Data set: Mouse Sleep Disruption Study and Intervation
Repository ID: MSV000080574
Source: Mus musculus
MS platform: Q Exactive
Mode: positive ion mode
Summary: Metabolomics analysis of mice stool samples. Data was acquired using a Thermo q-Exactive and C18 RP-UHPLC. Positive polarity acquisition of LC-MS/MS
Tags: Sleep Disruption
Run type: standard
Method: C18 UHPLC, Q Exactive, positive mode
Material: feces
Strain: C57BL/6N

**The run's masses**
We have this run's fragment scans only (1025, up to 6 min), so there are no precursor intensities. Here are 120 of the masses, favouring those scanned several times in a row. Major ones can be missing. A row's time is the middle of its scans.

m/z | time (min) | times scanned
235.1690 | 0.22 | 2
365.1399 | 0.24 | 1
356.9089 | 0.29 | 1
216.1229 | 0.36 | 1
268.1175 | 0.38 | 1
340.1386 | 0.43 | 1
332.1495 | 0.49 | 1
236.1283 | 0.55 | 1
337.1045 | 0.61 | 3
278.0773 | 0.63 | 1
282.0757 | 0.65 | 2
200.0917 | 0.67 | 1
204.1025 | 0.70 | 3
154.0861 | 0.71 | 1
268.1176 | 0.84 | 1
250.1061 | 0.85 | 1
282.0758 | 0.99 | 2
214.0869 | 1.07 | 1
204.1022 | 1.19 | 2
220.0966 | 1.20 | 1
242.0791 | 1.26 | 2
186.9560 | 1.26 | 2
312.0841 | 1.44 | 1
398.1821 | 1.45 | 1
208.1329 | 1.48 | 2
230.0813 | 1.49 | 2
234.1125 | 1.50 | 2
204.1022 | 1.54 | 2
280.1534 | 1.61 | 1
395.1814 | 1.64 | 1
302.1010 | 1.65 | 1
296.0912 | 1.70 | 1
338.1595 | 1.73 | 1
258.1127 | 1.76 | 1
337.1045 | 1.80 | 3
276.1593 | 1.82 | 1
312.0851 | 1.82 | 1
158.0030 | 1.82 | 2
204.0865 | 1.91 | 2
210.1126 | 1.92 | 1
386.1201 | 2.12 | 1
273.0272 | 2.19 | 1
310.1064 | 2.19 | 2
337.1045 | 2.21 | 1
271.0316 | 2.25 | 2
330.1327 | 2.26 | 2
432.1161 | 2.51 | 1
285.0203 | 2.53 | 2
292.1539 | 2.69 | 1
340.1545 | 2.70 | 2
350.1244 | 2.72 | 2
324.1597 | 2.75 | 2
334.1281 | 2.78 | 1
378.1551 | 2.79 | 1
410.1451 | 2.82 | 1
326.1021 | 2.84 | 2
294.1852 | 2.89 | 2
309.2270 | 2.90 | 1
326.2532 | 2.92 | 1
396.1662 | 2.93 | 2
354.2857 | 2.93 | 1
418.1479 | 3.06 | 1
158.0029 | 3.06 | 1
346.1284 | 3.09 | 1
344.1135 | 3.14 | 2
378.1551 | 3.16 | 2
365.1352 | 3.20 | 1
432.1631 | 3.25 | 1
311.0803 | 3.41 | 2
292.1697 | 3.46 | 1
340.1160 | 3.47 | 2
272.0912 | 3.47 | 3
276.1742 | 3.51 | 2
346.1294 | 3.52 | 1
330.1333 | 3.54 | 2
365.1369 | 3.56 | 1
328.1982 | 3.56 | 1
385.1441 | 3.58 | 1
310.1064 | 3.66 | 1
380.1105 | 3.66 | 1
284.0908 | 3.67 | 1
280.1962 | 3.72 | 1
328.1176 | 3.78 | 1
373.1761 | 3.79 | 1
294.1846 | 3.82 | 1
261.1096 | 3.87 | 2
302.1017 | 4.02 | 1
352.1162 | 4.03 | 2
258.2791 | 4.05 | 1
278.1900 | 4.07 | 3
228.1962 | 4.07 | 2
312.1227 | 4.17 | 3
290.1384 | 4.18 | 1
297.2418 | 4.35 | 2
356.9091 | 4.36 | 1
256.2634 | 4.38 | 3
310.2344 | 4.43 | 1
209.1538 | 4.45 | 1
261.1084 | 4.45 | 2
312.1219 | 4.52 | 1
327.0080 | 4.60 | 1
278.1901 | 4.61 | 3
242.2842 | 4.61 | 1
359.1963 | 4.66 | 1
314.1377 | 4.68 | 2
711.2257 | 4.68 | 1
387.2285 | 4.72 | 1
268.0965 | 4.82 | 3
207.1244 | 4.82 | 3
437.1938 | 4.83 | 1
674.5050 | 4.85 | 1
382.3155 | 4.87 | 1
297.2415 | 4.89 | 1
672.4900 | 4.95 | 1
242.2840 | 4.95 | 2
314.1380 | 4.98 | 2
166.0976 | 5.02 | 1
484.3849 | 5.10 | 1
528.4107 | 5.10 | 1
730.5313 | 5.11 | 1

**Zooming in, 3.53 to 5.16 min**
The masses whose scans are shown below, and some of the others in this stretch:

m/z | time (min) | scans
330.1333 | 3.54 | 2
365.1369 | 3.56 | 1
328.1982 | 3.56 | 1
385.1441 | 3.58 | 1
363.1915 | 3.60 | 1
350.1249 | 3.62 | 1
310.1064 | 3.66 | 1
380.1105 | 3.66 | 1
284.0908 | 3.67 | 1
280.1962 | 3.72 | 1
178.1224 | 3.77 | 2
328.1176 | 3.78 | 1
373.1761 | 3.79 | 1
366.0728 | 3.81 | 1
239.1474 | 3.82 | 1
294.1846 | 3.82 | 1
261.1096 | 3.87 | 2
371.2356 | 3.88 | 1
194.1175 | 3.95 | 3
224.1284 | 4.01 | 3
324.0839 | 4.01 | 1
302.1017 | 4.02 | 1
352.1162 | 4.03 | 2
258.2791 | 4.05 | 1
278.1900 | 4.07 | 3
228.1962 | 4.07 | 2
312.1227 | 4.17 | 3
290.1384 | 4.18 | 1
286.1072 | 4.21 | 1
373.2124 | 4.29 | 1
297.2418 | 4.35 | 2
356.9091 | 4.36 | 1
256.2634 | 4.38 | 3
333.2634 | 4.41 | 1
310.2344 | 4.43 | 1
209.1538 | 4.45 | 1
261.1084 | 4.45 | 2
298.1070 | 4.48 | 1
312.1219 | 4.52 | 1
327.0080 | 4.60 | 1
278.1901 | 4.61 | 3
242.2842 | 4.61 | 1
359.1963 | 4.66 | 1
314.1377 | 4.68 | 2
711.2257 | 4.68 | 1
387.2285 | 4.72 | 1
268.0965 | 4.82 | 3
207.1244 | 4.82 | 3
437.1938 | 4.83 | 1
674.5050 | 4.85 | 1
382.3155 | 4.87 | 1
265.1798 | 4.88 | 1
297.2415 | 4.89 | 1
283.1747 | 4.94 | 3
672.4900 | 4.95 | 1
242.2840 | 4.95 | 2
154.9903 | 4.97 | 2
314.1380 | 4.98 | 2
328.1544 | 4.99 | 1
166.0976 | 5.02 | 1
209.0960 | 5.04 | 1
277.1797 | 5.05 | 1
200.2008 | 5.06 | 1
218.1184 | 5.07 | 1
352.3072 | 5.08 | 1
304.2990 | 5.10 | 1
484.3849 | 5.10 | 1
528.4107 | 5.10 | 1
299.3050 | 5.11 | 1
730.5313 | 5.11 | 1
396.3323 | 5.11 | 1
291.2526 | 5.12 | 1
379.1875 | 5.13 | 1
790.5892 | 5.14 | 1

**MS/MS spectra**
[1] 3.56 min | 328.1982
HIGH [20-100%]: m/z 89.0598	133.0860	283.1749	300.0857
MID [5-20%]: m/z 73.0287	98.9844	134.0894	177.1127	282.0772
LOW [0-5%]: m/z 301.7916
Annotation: [M+NH4]+ of C13H26O8; best candidate, uncertain: O=COCCOCCOCCOCCOCCOCCO. This scan alone may not settle the call. Confidence 0.58.
Possible structures for C13H26O8 [M+NH4]+ (probability): O=COCCOCCOCCOCCOCCOCCO: 0.58 | none of these: 0.42
Peak assignments: 283.1749 C12H27O7+ loss of CH3NO | 177.1127 C8H17O4+ | 133.0860 C6H13O3+ | 89.0598 C4H9O2+ | 73.0287 C3H5O2+

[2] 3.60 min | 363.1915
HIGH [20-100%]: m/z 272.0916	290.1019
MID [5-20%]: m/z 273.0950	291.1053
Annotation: Formula candidates: C19H27N2O5+ 0.12.

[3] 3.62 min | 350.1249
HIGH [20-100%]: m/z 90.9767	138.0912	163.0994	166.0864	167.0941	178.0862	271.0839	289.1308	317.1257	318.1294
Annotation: Unknown.

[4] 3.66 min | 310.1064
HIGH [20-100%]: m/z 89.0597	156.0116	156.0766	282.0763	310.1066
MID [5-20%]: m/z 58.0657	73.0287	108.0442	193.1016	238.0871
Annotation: Formula candidates: C10H20N3O6S+ 0.77. The first would be C10H19N3O6S as [M+H]+. If C10H20N3O6S+: fragments: 282.0763 C8H16N3O6S+, 193.1016 C7H17N2O2S+, 156.0766 C6H10N3O2+, 156.0116 C6H6NO2S+, 108.0442 C6H6NO+, 89.0597 C4H9O2+, 73.0287 C3H5O2+, 58.0657 C3H8N+. Precursor loses C2H4 to 282.0763.

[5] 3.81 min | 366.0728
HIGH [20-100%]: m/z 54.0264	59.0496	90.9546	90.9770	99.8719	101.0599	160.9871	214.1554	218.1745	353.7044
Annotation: Ion formula probably C18H17KNO5+. This ion alone may not settle the call.

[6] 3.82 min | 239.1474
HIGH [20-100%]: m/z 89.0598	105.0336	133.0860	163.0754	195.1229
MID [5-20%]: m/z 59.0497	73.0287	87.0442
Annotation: The ion is C10H23O6+. Confidence 1.00. Class: Organooxygen compounds. Possibly formed in the source.
Peak assignments: 195.1229 C8H19O5+ loss of C2H4O | 133.0860 C6H13O3+ | 105.0336 C7H5O+ | 89.0598 C4H9O2+ | 87.0442 C4H7O2+ | 73.0287 C3H5O2+ | 59.0497 C3H7O+

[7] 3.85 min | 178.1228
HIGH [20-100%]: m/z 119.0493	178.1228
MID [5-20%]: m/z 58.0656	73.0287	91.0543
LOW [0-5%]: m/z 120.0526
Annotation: The ion is C11H16NO+. Confidence 1.00. Class: Benzene and substituted derivatives.
Possible structures for C11H16NO [M]+ (probability): (3-formylphenyl)methyl-trimethylazanium, C[N+](C)(C)Cc1cccc(C=O)c1: 0.34 | (2-formylphenyl)methyl-trimethylazanium, C[N+](C)(C)Cc1ccccc1C=O: 0.27 | trimethyl(phenacyl)azanium, C[N+](C)(C)CC(=O)c1ccccc1: 0.16 | (4-formylphenyl)methyl-trimethylazanium, C[N+](C)(C)Cc1ccc(C=O)cc1: 0.04 | none of these: 0.19
Peak assignments: 178.1228 C11H16NO+ precursor | 119.0493 C8H7O+ loss of C3H9N | 91.0543 C7H7+ loss of C4H9NO | 58.0656 C3H8N+

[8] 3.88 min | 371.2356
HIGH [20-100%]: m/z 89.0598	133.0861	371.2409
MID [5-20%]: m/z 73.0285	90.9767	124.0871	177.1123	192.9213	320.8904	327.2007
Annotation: Fragments with one fitting formula: 133.0861 C6H13O3+, 124.0871 C6H10N3+, 89.0598 C4H9O2+, 73.0285 C3H5O2+. Possible markers: 133.0861 (polyethylene glycol unit), 89.0598 (polyethylene glycol unit).

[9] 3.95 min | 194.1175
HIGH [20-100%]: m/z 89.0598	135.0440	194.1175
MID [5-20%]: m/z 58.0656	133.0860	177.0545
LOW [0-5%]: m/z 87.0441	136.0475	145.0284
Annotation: The ion is C11H16NO2+. Confidence 1.00.
Possible structures for C11H16NO2 [M]+ (probability): (4-carboxyphenyl)methyl-trimethylazanium, C[N+](C)(C)Cc1ccc(C(=O)O)cc1: 0.15 | none of these: 0.85
Peak assignments: 194.1175 C11H16NO2+ precursor | 135.0440 C8H7O2+ loss of C3H9N | 87.0441 C4H7O2+ | 58.0656 C3H8N+

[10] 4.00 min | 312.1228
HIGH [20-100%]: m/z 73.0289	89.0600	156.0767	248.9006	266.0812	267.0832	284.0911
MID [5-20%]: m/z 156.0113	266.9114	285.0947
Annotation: The ion is C18H18NO4+. This ion alone may not settle the call. Confidence 0.96.
Peak assignments: 284.0911 C16H14NO4+ loss of C2H4 | 266.0812 C16H12NO3+ loss of C2H6O | 73.0289 C3H5O2+

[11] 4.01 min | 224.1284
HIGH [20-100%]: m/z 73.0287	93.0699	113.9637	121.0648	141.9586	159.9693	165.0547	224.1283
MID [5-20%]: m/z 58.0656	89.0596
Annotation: The ion is C12H18NO3+. Confidence 1.00.
Peak assignments: 224.1283 C12H18NO3+ precursor | 165.0547 C9H9O3+ loss of C3H9N | 121.0648 C8H9O+ | 93.0699 C7H9+ | 73.0287 C3H5O2+ | 58.0656 C3H8N+

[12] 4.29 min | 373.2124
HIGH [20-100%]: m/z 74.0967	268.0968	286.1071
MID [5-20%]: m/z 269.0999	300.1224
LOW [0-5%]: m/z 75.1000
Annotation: Formula candidates: C21H29N2O4+ 0.32. Fragments with one fitting formula: 74.0967 C4H12N+.

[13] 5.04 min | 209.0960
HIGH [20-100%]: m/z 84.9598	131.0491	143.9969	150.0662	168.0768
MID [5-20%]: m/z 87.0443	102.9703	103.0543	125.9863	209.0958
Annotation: Probably not a sample metabolite as such: calcium adduct ion, CaC9H17N2O+. Confidence 0.62.

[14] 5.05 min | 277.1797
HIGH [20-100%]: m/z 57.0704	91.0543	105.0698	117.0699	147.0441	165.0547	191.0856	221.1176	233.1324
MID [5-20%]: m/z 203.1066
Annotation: Probably not a sample metabolite as such: calcium adduct ion, CaC14H30ONa+. Confidence 0.50.

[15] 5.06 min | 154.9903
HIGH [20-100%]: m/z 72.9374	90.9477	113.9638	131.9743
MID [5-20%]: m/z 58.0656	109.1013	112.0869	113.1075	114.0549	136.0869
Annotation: Probably not a sample metabolite as such: iron adduct ion, FeC4H7N2O+. Confidence 0.96.

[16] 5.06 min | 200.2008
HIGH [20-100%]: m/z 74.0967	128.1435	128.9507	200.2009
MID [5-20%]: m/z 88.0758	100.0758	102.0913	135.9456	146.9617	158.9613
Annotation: C12H26NO+; most likely C12H25NO as [M+H]+. No structure assigned. Confidence 0.90.
Peak assignments: 200.2009 C12H26NO+ precursor | 128.1435 C8H18N+ loss of C4H8O | 102.0913 C5H12NO+ loss of C7H14 | 100.0758 C5H10NO+ | 88.0758 C4H10NO+ | 74.0967 C4H12N+

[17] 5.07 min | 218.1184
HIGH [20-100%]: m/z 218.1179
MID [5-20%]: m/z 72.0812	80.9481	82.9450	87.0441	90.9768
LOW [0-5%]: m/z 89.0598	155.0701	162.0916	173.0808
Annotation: Fragments with one fitting formula: 87.0441 C4H7O2+, 72.0812 C4H10N+.

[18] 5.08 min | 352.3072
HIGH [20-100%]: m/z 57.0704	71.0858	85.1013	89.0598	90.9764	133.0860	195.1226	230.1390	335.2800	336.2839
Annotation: Tentatively 2-[2-[2-(2-decoxyethoxy)ethoxy]ethoxy]ethanol, CCCCCCCCCCOCCOCCOCCOCCO or a related isomer (C18H38O5, [M+NH4]+). Confidence 0.61. Class: Organooxygen compounds.
Peak assignments: 335.2800 C18H39O5+ loss of NH3 | 195.1226 C8H19O5+ | 85.1013 C6H13+ | 71.0858 C5H11+ | 57.0704 C4H9+

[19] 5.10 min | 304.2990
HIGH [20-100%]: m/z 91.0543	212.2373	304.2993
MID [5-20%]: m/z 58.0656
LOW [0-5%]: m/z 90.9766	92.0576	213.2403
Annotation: [M]+ of C21H38N; probably Benzododecinium, CCCCCCCCCCCC[N+](C)(C)Cc1ccccc1 or a near isomer. Confidence 0.83. Class: Benzene and substituted derivatives.
Peak assignments: 304.2993 C21H38N+ precursor | 212.2373 C14H30N+ loss of C7H8 | 91.0543 C7H7+ | 58.0656 C3H8N+

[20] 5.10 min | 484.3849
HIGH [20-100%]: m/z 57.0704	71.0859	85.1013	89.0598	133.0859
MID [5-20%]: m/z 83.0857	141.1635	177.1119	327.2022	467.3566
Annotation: Tentatively CCCCCCCCCCOCCOCCOCCOCCOCCOCCOCCO or a related isomer (C24H50O8, [M+NH4]+). Confidence 0.53. Class: Organooxygen compounds.
Possible structures for C24H50O8 [M+NH4]+ (probability): CCCCCCCCCCOCCOCCOCCOCCOCCOCCOCCO: 0.42 | none of these: 0.58
Peak assignments: 467.3566 C24H51O8+ loss of NH3 | 327.2022 C14H31O8+ | 177.1119 C8H17O4+ | 141.1635 C10H21+ | 133.0859 C6H13O3+ | 89.0598 C4H9O2+ | 85.1013 C6H13+ | 83.0857 C6H11+ | 71.0859 C5H11+ | 57.0704 C4H9+

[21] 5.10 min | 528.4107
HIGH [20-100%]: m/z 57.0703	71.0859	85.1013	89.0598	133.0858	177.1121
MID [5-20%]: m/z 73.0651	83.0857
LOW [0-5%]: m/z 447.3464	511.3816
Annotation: Tentatively CCCCCCCCCCOCCOCCOCCOCCOCCOCCOCCOCCO or a related isomer (C26H54O9, [M+NH4]+). Confidence 0.53. Class: Organooxygen compounds.
Possible structures for C26H54O9 [M+NH4]+ (probability): CCCCCCCCCCOCCOCCOCCOCCOCCOCCOCCOCCO: 0.47 | none of these: 0.53
Peak assignments: 177.1121 C8H17O4+ | 133.0858 C6H13O3+ | 89.0598 C4H9O2+ | 85.1013 C6H13+ | 83.0857 C6H11+ | 73.0651 C4H9O+ | 71.0859 C5H11+ | 57.0703 C4H9+

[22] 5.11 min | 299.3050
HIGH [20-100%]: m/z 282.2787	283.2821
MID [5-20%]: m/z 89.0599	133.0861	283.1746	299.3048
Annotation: C18H39N2O+; most likely C18H38N2O as [M+H]+. No structure assigned. Confidence 0.84.
Possible structures for C18H38N2O [M+H]+ (probability): N-(2-aminoethyl)hexadecanamide, CCCCCCCCCCCCCCCC(=O)NCCN: 0.19 | CCCCCCCCCCCCCCC(=O)NCCCN (in silico): 0.08 | none of these: 0.73
Peak assignments: 299.3048 C18H39N2O+ precursor | 282.2787 C18H36NO+ loss of NH3

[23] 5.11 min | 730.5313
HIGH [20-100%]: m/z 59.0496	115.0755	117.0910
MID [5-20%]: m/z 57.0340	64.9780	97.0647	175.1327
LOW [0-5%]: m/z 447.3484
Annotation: Ion formula probably C36H76NO13+. Confidence 0.67.
Possible structures for C36H72O13 [M+NH4]+ (probability): CC(O)COC(C)COC(C)COC(C)COC(C)COC(C)COC(C)COC(C)COC(C)COC(C)COC(C)COCC1CO1 (in silico): 0.12 | none of these: 0.88
Peak assignments: 175.1327 C9H19O3+ | 117.0910 C6H13O2+ | 115.0755 C6H11O2+ | 97.0647 C6H9O+ | 59.0496 C3H7O+ | 57.0340 C3H5O+

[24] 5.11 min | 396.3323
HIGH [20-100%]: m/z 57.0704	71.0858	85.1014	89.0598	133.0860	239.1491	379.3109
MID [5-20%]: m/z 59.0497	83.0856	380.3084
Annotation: Tentatively 2-[2-[2-[2-(2-decoxyethoxy)ethoxy]ethoxy]ethoxy]ethanol, CCCCCCCCCCOCCOCCOCCOCCOCCO or a related isomer (C20H42O6, [M+NH4]+). Confidence 0.53. Class: Organooxygen compounds.
Possible structures for C20H42O6 [M+NH4]+ (probability): 2-[2-[2-[2-(2-decoxyethoxy)ethoxy]ethoxy]ethoxy]ethanol, CCCCCCCCCCOCCOCCOCCOCCOCCO: 0.49 | CCCCC(C)CCCCOCCOCCOCCOCCOCCO: 0.06 | CCCCCCC(C)CCOCCOCCOCCOCCOCCO: 0.05 | CC(C)CCCCCCCOCCOCCOCCOCCOCCO: 0.04 | CCCCCC(C)CCCOCCOCCOCCOCCOCCO: 0.04 | none of these: 0.32
Peak assignments: 239.1491 C10H23O6+ | 133.0860 C6H13O3+ | 89.0598 C4H9O2+ | 85.1014 C6H13+ | 83.0856 C6H11+ | 71.0858 C5H11+ | 59.0497 C3H7O+ | 57.0704 C4H9+

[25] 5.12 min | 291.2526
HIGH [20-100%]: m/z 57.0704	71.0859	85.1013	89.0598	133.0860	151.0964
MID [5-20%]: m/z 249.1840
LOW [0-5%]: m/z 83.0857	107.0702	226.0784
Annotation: [M+H]+ of C16H34O4; probably 2-[2-(2-decoxyethoxy)ethoxy]ethanol, CCCCCCCCCCOCCOCCOCCO or a near isomer. Confidence 0.72. Class: Organooxygen compounds.
Peak assignments: 151.0964 C6H15O4+ | 107.0702 C4H11O3+ | 85.1013 C6H13+ | 83.0857 C6H11+ | 71.0859 C5H11+ | 57.0704 C4H9+

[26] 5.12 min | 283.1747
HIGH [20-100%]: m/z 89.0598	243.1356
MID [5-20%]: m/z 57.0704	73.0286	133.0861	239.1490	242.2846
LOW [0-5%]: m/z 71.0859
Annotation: The ion is C12H27O7+. This scan alone may not settle the call. Some main peaks are unassigned, so the spectrum may be mixed.

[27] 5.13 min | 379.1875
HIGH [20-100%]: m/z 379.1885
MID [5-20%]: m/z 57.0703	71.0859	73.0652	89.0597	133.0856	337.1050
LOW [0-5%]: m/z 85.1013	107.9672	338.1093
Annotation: Fragments with one fitting formula: 89.0597 C4H9O2+, 85.1013 C6H13+, 73.0652 C4H9O+, 71.0859 C5H11+, 57.0703 C4H9+. Possible markers: 89.0597 (polyethylene glycol unit).

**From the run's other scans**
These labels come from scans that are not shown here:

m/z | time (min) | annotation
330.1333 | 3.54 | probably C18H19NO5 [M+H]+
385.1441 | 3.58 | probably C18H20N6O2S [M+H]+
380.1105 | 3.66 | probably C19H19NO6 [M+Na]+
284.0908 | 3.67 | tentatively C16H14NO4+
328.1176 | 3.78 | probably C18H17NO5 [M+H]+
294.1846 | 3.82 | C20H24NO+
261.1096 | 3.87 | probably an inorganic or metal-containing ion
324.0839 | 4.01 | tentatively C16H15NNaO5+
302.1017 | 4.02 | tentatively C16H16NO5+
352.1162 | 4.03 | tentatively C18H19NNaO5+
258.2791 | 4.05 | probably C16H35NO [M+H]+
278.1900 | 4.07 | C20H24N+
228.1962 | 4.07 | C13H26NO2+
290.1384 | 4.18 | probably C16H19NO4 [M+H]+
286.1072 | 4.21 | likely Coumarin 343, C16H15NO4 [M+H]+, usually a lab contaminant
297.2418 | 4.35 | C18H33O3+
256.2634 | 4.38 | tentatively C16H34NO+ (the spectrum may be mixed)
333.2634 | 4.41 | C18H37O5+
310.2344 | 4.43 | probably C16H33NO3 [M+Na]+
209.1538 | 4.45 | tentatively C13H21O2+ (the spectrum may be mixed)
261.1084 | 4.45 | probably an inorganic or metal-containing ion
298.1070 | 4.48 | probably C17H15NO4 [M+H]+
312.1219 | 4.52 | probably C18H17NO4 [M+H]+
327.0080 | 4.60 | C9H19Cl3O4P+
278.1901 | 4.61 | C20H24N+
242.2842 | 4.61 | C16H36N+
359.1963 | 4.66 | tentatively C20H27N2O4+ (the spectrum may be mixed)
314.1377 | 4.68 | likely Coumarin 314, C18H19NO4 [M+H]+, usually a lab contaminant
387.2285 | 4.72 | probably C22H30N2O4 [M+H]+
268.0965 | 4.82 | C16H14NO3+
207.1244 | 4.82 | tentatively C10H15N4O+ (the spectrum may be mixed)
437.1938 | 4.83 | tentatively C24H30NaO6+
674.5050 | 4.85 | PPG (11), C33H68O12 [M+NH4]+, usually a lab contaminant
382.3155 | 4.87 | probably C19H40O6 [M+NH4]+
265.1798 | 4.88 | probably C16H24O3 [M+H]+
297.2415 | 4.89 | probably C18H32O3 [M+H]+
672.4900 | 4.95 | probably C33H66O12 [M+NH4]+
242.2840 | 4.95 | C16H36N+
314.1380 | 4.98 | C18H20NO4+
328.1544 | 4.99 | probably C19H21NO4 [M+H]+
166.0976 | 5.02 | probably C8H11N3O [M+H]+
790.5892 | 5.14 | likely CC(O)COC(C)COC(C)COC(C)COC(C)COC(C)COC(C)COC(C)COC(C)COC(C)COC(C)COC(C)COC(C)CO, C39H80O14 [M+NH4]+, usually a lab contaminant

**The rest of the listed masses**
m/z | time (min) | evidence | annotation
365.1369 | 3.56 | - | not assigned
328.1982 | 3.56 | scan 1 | tentatively O=COCCOCCOCCOCCOCCOCCO, C13H26O8 [M+NH4]+, usually a lab contaminant
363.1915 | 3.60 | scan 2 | not assigned
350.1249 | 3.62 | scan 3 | not assigned
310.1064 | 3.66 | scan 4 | not assigned
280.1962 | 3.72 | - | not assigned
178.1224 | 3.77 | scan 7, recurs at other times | C11H16NO+ (perhaps background, or a peak's tail)
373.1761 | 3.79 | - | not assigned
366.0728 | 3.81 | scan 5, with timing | probably [M+K]+ of the molecule that gives 328.1176 (C18H17NO5)
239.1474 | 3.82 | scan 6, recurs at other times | C10H23O6+ (perhaps background, or a peak's tail)
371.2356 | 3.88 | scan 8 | not assigned
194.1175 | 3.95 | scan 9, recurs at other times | C11H16NO2+ (perhaps background, or a peak's tail)
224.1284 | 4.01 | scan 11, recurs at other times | C12H18NO3+ (perhaps background, or a peak's tail)
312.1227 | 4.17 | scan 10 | probably C18H18NO4+
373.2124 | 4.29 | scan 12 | not assigned
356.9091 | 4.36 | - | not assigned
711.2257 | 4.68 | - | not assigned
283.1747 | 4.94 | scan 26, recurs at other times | probably C12H27O7+ (the spectrum may be mixed) (perhaps background, or a peak's tail)
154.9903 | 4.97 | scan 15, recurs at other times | probably an iron adduct ion (perhaps background, or a peak's tail)
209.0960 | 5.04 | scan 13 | probably a calcium adduct ion
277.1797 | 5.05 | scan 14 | probably a calcium adduct ion
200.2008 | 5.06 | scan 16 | probably C12H25NO [M+H]+
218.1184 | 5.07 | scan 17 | not assigned
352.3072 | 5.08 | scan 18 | tentatively 2-[2-[2-(2-decoxyethoxy)ethoxy]ethoxy]ethanol or an isomer, C18H38O5 [M+NH4]+, usually a lab contaminant
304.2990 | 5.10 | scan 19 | likely Benzododecinium or an isomer, C21H38N [M]+, usually a lab contaminant
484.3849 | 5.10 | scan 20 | tentatively CCCCCCCCCCOCCOCCOCCOCCOCCOCCOCCO or an isomer, C24H50O8 [M+NH4]+, usually a lab contaminant
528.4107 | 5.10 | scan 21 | tentatively CCCCCCCCCCOCCOCCOCCOCCOCCOCCOCCOCCO or an isomer, C26H54O9 [M+NH4]+, usually a lab contaminant
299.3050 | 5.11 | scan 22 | probably C18H38N2O [M+H]+
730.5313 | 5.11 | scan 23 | tentatively C36H76NO13+
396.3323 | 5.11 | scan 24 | tentatively 2-[2-[2-[2-(2-decoxyethoxy)ethoxy]ethoxy]ethoxy]ethanol or an isomer, C20H42O6 [M+NH4]+, usually a lab contaminant
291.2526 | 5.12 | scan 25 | likely 2-[2-(2-decoxyethoxy)ethoxy]ethanol or an isomer, C16H34O4 [M+H]+, usually a lab contaminant
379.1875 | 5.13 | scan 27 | not assigned

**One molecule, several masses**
- At 3.78 min, 2 masses probably come from one molecule, C18H17NO5: 328.1176 [M+H]+ and 366.0728 [M+K]+.